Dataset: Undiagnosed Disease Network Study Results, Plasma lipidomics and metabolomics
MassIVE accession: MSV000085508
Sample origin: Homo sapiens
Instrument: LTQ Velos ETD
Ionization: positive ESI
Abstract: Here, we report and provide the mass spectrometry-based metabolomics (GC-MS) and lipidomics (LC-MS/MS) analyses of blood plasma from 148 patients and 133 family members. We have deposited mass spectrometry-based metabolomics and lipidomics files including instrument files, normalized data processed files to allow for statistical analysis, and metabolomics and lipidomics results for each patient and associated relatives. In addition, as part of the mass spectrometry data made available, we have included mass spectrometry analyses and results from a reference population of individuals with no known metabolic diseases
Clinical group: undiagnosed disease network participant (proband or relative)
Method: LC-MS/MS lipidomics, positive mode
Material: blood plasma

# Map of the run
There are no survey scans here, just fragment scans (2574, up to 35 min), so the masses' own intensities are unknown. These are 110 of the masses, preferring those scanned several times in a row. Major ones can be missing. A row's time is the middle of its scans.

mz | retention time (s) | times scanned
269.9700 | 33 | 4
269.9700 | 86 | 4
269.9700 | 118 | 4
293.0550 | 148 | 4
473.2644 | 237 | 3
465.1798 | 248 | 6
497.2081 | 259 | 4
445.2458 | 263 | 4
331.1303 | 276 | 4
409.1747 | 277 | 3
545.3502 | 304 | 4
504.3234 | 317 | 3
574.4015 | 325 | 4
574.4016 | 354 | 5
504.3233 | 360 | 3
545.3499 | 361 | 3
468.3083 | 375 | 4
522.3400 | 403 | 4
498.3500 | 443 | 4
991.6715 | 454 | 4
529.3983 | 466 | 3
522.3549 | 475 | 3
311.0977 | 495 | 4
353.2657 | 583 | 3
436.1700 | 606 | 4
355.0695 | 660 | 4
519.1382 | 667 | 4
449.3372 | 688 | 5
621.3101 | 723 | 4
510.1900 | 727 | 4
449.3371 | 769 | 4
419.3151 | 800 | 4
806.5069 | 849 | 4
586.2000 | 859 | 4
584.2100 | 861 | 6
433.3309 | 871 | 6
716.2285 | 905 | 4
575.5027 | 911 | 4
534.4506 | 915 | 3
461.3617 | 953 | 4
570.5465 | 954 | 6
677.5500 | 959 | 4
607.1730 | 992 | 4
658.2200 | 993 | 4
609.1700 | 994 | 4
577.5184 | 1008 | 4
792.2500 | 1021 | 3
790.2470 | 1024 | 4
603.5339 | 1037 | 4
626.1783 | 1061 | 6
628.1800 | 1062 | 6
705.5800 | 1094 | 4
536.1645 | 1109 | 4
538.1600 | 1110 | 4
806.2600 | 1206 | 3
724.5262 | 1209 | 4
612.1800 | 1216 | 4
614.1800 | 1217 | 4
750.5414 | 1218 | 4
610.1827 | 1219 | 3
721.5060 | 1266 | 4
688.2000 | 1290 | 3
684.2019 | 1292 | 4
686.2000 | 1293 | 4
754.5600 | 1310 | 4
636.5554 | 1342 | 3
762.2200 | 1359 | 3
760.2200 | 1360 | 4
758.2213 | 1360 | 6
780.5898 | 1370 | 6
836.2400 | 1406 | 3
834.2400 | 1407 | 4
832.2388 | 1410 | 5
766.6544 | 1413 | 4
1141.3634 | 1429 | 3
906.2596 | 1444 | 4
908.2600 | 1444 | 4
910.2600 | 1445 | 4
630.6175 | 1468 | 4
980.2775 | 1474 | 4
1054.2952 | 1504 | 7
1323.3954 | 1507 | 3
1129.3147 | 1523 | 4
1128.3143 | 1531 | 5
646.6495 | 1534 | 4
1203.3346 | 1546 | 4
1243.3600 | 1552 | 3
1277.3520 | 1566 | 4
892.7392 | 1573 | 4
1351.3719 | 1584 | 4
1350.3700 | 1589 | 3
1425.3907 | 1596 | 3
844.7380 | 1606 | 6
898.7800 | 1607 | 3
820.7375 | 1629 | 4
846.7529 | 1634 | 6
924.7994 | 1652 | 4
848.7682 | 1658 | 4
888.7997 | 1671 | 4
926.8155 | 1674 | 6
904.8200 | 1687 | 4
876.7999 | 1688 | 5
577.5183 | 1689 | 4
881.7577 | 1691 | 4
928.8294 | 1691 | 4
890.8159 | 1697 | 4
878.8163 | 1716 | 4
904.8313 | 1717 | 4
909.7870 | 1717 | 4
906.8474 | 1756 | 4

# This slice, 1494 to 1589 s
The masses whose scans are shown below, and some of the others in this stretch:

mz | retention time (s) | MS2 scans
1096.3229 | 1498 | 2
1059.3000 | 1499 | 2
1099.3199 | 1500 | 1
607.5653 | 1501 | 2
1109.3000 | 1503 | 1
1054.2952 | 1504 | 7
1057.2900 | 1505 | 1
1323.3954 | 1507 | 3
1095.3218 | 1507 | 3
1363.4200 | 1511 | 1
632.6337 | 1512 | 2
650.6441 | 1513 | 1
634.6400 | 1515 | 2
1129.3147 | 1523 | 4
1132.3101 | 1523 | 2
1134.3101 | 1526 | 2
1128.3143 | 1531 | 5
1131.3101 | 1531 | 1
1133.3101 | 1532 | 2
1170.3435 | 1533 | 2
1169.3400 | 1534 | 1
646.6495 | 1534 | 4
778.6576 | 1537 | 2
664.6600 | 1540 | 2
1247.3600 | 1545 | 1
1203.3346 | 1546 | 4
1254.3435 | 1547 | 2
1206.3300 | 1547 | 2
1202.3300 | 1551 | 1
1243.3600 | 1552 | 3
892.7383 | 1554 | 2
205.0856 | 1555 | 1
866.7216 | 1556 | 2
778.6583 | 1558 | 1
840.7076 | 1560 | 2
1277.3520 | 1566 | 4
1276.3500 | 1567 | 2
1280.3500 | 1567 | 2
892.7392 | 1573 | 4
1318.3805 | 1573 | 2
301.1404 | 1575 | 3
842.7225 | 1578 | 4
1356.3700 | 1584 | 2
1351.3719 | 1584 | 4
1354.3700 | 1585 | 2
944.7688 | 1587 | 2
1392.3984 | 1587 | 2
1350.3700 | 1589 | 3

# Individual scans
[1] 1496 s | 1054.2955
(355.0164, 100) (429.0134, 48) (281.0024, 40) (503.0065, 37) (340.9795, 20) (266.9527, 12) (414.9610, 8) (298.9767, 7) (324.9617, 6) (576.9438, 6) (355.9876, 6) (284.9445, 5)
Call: Likely siloxane background ion. A better scan would help confirm this.

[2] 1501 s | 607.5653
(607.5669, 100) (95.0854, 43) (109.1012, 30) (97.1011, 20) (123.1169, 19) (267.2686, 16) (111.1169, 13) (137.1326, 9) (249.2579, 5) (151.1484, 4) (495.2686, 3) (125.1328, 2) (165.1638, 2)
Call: Composition C39H75O4+; not identified further. Likely class: Glycerolipids.
Assigned peaks: 95.0854 C7H11+ | 97.1011 C7H13+ | 109.1012 C8H13+ | 111.1169 C8H15+ | 123.1169 C9H15+ | 125.1328 C9H17+ | 137.1326 C10H17+ | 151.1484 C11H19+ | 165.1638 C12H21+ | 249.2579 C18H33+ | 267.2686 C18H35O+ | 607.5669 C39H75O4+ precursor

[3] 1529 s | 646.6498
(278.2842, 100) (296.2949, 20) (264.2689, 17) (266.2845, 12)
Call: Composition C43H84NO2+; not identified further. Likely class: Sphingolipids.
Assigned peaks: 264.2689 C18H34N+ | 266.2845 C18H36N+ | 278.2842 C19H36N+ | 296.2949 C19H38NO+

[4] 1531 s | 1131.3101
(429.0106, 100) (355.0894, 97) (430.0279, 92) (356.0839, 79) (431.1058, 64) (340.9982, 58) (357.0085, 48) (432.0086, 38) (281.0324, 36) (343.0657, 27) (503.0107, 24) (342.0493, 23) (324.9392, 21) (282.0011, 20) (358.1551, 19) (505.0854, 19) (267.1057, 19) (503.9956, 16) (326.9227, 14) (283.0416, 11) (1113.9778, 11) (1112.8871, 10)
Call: Likely siloxane background ion. A better scan would help confirm this.

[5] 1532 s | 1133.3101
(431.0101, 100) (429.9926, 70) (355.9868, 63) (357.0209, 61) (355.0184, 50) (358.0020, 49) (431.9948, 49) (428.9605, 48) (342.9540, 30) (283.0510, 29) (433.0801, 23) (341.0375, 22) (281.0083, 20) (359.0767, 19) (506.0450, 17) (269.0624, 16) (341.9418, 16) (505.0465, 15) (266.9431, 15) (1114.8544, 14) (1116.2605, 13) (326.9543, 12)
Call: Likely siloxane background ion. A better scan would help confirm this.

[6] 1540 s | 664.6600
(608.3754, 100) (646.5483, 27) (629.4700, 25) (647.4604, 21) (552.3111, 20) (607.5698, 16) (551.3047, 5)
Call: Ion formula probably C43H86NO3+. Some main peaks are unassigned, so the spectrum may be mixed.

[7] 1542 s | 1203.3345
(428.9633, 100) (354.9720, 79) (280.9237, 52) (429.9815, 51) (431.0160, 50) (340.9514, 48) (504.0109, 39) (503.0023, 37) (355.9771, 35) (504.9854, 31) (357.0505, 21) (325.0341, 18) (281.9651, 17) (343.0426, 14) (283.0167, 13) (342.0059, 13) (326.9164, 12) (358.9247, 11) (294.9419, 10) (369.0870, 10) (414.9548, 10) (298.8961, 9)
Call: Likely siloxane background ion. A better scan would help confirm this.

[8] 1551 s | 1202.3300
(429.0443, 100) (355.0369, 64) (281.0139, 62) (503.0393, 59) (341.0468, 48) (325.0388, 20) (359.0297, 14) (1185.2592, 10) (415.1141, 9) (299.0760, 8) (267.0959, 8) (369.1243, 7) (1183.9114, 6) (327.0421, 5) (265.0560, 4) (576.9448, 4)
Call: Likely siloxane background ion. A better scan would help confirm this.

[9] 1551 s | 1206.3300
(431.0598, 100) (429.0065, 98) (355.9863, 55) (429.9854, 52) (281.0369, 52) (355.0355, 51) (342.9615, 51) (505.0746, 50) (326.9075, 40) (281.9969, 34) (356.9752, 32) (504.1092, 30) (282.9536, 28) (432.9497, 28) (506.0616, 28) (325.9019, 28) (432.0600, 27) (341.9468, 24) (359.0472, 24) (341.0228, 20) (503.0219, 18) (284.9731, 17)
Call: Likely siloxane background ion. A better scan would help confirm this.

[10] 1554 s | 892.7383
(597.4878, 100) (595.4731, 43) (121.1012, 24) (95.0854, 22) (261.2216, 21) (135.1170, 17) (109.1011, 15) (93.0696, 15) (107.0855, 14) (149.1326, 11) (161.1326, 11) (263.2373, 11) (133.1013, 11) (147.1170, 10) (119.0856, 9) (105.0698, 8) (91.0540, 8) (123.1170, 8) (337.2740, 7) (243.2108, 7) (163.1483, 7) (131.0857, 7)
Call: Lipid: TG 54:8 (C57H94O6, [M+NH4]+). Only the total of carbons and double bonds is known.
Assigned peaks: 91.0540 C7H7+ | 93.0696 C7H9+ | 95.0854 C7H11+ | 105.0698 C8H9+ | 107.0855 C8H11+ | 109.1011 C8H13+ | 119.0856 C9H11+ | 121.1012 C9H13+ | 123.1170 C9H15+ | 131.0857 C10H11+ | 133.1013 C10H13+ | 135.1170 C10H15+ | 147.1170 C11H15+ | 149.1326 C11H17+ | 161.1326 C12H17+ | 163.1483 C12H19+ | 243.2108 C18H27+ | 261.2216 C18H29O+ | 263.2373 C18H31O+ | 337.2740 C21H37O3+ | 595.4731 C39H63O4+ | 597.4878 C39H65O4+

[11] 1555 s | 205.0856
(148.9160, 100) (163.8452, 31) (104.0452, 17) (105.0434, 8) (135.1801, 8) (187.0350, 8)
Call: Composition C12H13O3+; not identified further. A better scan would help confirm this. Some main peaks are unassigned, so the spectrum may be mixed.

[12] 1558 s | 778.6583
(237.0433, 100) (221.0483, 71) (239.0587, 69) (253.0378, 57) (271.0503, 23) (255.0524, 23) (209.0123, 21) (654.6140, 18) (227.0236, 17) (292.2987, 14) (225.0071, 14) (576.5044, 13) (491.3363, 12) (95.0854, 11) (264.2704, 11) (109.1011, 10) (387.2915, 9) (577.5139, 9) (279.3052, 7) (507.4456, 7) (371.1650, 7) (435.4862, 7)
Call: Low-mass fragments fit 109.1011 C8H13+, 95.0854 C7H11+.

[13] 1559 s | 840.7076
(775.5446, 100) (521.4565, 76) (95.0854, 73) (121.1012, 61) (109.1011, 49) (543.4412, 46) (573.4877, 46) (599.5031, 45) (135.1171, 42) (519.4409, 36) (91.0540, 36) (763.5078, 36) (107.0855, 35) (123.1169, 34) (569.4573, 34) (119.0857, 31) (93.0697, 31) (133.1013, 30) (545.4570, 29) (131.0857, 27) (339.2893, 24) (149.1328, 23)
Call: Lipid: TG 50:6 (C53H90O6, [M+NH4]+). Sum composition; the individual chains are not resolved.
Assigned peaks: 91.0540 C7H7+ | 93.0697 C7H9+ | 95.0854 C7H11+ | 107.0855 C8H11+ | 109.1011 C8H13+ | 119.0857 C9H11+ | 121.1012 C9H13+ | 123.1169 C9H15+ | 131.0857 C10H11+ | 133.1013 C10H13+ | 135.1171 C10H15+ | 149.1328 C11H17+ | 339.2893 C21H39O3+ | 519.4409 C33H59O4+ | 521.4565 C33H61O4+ | 543.4412 C35H59O4+ | 545.4570 C35H61O4+ | 569.4573 C37H61O4+ | 573.4877 C37H65O4+ | 599.5031 C39H67O4+

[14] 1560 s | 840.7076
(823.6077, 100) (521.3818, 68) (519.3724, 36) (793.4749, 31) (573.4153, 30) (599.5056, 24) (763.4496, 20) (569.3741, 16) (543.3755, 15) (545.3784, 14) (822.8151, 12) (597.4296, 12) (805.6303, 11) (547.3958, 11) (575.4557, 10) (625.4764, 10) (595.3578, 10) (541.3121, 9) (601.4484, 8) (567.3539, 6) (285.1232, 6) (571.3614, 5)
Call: Ion formula probably C53H94NO6+. Some main peaks are unassigned, so the spectrum may be mixed.

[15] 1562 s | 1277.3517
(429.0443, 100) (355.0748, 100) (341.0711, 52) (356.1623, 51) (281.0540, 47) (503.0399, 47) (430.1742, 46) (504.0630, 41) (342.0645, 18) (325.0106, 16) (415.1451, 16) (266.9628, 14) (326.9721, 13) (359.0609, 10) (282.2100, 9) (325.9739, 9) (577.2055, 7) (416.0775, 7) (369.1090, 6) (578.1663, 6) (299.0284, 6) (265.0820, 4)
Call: Likely siloxane background ion. A better scan would help confirm this.

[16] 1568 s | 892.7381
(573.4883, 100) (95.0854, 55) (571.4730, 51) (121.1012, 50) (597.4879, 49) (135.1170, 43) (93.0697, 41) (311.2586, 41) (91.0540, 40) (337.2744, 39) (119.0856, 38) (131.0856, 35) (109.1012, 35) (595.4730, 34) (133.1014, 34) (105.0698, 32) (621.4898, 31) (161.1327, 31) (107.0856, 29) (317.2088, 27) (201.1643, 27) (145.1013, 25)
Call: [M+NH4]+ of TG 54:8, C57H94O6 (rule-based lipid annotation).
Assigned peaks: 91.0540 C7H7+ | 93.0697 C7H9+ | 95.0854 C7H11+ | 105.0698 C8H9+ | 107.0856 C8H11+ | 109.1012 C8H13+ | 119.0856 C9H11+ | 121.1012 C9H13+ | 131.0856 C10H11+ | 133.1014 C10H13+ | 135.1170 C10H15+ | 145.1013 C11H13+ | 161.1327 C12H17+ | 201.1643 C15H21+ | 311.2586 C19H35O3+ | 337.2744 C21H37O3+ | 571.4730 C37H63O4+ | 573.4883 C37H65O4+ | 595.4730 C39H63O4+ | 597.4879 C39H65O4+ | 621.4898 C41H65O4+

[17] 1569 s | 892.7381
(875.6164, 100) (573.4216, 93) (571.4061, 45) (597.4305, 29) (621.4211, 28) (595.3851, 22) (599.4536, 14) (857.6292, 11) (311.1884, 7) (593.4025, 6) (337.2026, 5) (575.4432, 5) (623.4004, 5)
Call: Ion formula probably C57H98NO6+. Some main peaks are unassigned, so the spectrum may be mixed.

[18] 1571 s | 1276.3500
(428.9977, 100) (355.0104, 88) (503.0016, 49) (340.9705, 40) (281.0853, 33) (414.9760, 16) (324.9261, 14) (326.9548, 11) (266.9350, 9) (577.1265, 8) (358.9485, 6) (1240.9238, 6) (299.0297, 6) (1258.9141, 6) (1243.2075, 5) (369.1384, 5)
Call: Likely siloxane background ion. A better scan would help confirm this.

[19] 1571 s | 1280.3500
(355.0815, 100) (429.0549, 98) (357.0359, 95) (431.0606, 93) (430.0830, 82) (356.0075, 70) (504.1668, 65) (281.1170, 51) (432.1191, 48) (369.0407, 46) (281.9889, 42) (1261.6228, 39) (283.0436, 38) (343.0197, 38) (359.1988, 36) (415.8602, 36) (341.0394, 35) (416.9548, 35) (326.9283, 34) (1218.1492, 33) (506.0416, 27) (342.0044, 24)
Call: Likely siloxane background ion. A better scan would help confirm this.

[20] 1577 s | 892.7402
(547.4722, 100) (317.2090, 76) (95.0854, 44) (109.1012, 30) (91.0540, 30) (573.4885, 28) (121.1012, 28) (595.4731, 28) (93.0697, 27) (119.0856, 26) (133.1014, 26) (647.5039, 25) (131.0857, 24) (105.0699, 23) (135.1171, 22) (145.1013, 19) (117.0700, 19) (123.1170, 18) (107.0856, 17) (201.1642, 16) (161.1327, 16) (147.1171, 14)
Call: [M+NH4]+ of TG 54:8, C57H94O6 (rule-based lipid annotation). Sum composition; the individual chains are not resolved.
Assigned peaks: 91.0540 C7H7+ | 93.0697 C7H9+ | 95.0854 C7H11+ | 105.0699 C8H9+ | 107.0856 C8H11+ | 109.1012 C8H13+ | 117.0700 C9H9+ | 119.0856 C9H11+ | 121.1012 C9H13+ | 123.1170 C9H15+ | 131.0857 C10H11+ | 133.1014 C10H13+ | 135.1171 C10H15+ | 145.1013 C11H13+ | 147.1171 C11H15+ | 161.1327 C12H17+ | 201.1642 C15H21+ | 547.4722 C35H63O4+ | 573.4885 C37H65O4+ | 595.4731 C39H63O4+ | 647.5039 C43H67O4+

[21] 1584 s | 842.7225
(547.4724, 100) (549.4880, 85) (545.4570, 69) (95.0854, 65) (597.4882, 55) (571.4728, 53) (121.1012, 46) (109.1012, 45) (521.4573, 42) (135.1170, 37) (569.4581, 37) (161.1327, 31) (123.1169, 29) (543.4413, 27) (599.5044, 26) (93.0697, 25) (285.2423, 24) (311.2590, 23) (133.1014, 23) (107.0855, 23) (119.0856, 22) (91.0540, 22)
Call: Level 3: TG 50:5 | C53H92O6 | [M+NH4]+.
Assigned peaks: 91.0540 C7H7+ | 93.0697 C7H9+ | 95.0854 C7H11+ | 107.0855 C8H11+ | 109.1012 C8H13+ | 119.0856 C9H11+ | 121.1012 C9H13+ | 123.1169 C9H15+ | 133.1014 C10H13+ | 135.1170 C10H15+ | 161.1327 C12H17+ | 285.2423 C17H33O3+ | 311.2590 C19H35O3+ | 521.4573 C33H61O4+ | 543.4413 C35H59O4+ | 545.4570 C35H61O4+ | 547.4724 C35H63O4+ | 549.4880 C35H65O4+ | 569.4581 C37H61O4+ | 571.4728 C37H63O4+ | 597.4882 C39H65O4+ | 599.5044 C39H67O4+

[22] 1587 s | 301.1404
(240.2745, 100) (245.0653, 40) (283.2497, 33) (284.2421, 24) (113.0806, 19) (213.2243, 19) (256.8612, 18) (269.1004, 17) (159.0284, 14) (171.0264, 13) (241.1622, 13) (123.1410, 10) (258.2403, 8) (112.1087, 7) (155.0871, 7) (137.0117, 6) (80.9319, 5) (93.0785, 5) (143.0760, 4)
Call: Ion formula probably C16H22NaO4+. A better scan would help confirm this. Some main peaks are unassigned, so the spectrum may be mixed.

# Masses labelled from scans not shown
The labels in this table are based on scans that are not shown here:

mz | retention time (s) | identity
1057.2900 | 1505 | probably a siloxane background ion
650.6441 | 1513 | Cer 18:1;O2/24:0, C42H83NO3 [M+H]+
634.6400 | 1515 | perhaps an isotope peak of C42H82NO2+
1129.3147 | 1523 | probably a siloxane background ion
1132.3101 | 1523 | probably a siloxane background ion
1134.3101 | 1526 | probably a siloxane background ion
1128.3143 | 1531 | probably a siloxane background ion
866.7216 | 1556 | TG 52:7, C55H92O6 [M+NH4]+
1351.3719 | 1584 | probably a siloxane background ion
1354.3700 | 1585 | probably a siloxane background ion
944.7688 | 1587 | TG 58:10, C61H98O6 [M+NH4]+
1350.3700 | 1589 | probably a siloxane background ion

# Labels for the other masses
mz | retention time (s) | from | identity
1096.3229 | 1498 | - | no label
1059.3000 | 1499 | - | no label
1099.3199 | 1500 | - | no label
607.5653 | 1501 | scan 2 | C39H75O4+
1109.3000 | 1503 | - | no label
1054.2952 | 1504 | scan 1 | probably a siloxane background ion
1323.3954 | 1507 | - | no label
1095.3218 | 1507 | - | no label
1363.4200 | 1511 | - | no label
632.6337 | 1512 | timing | probably [M+H-H2O]+ of the molecule that gives 650.6441 (Cer 18:1;O2/24:0)
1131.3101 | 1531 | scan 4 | probably a siloxane background ion
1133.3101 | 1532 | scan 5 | probably a siloxane background ion
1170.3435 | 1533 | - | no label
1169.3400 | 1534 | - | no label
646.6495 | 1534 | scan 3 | C43H84NO2+
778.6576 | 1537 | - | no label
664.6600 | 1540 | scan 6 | tentatively C43H86NO3+ (the spectrum may be mixed)
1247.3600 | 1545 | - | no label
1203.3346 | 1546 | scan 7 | probably a siloxane background ion
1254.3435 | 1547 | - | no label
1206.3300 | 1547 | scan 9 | probably a siloxane background ion
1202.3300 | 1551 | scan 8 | probably a siloxane background ion
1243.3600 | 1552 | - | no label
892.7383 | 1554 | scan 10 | TG 54:8, C57H94O6 [M+NH4]+
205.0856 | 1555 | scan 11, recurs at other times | probably C12H13O3+ (the spectrum may be mixed) (perhaps background, or a peak's tail)
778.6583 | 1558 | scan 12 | no label
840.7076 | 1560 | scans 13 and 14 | TG 50:6, C53H90O6 [M+NH4]+
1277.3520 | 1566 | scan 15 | probably a siloxane background ion
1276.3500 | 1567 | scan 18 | probably a siloxane background ion
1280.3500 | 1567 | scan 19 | probably a siloxane background ion
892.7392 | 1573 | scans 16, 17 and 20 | TG 54:8, C57H94O6 [M+NH4]+
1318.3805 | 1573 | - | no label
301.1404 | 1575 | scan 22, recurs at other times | tentatively C16H22NaO4+ (the spectrum may be mixed) (perhaps background, or a peak's tail)
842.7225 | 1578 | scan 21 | TG 50:5, C53H92O6 [M+NH4]+
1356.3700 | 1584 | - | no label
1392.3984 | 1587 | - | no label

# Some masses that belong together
- At 1513 s, 2 masses probably come from one molecule, Cer 18:1;O2/24:0 (C42H83NO3): 650.6441 [M+H]+ and 632.6337 [M+H-H2O]+.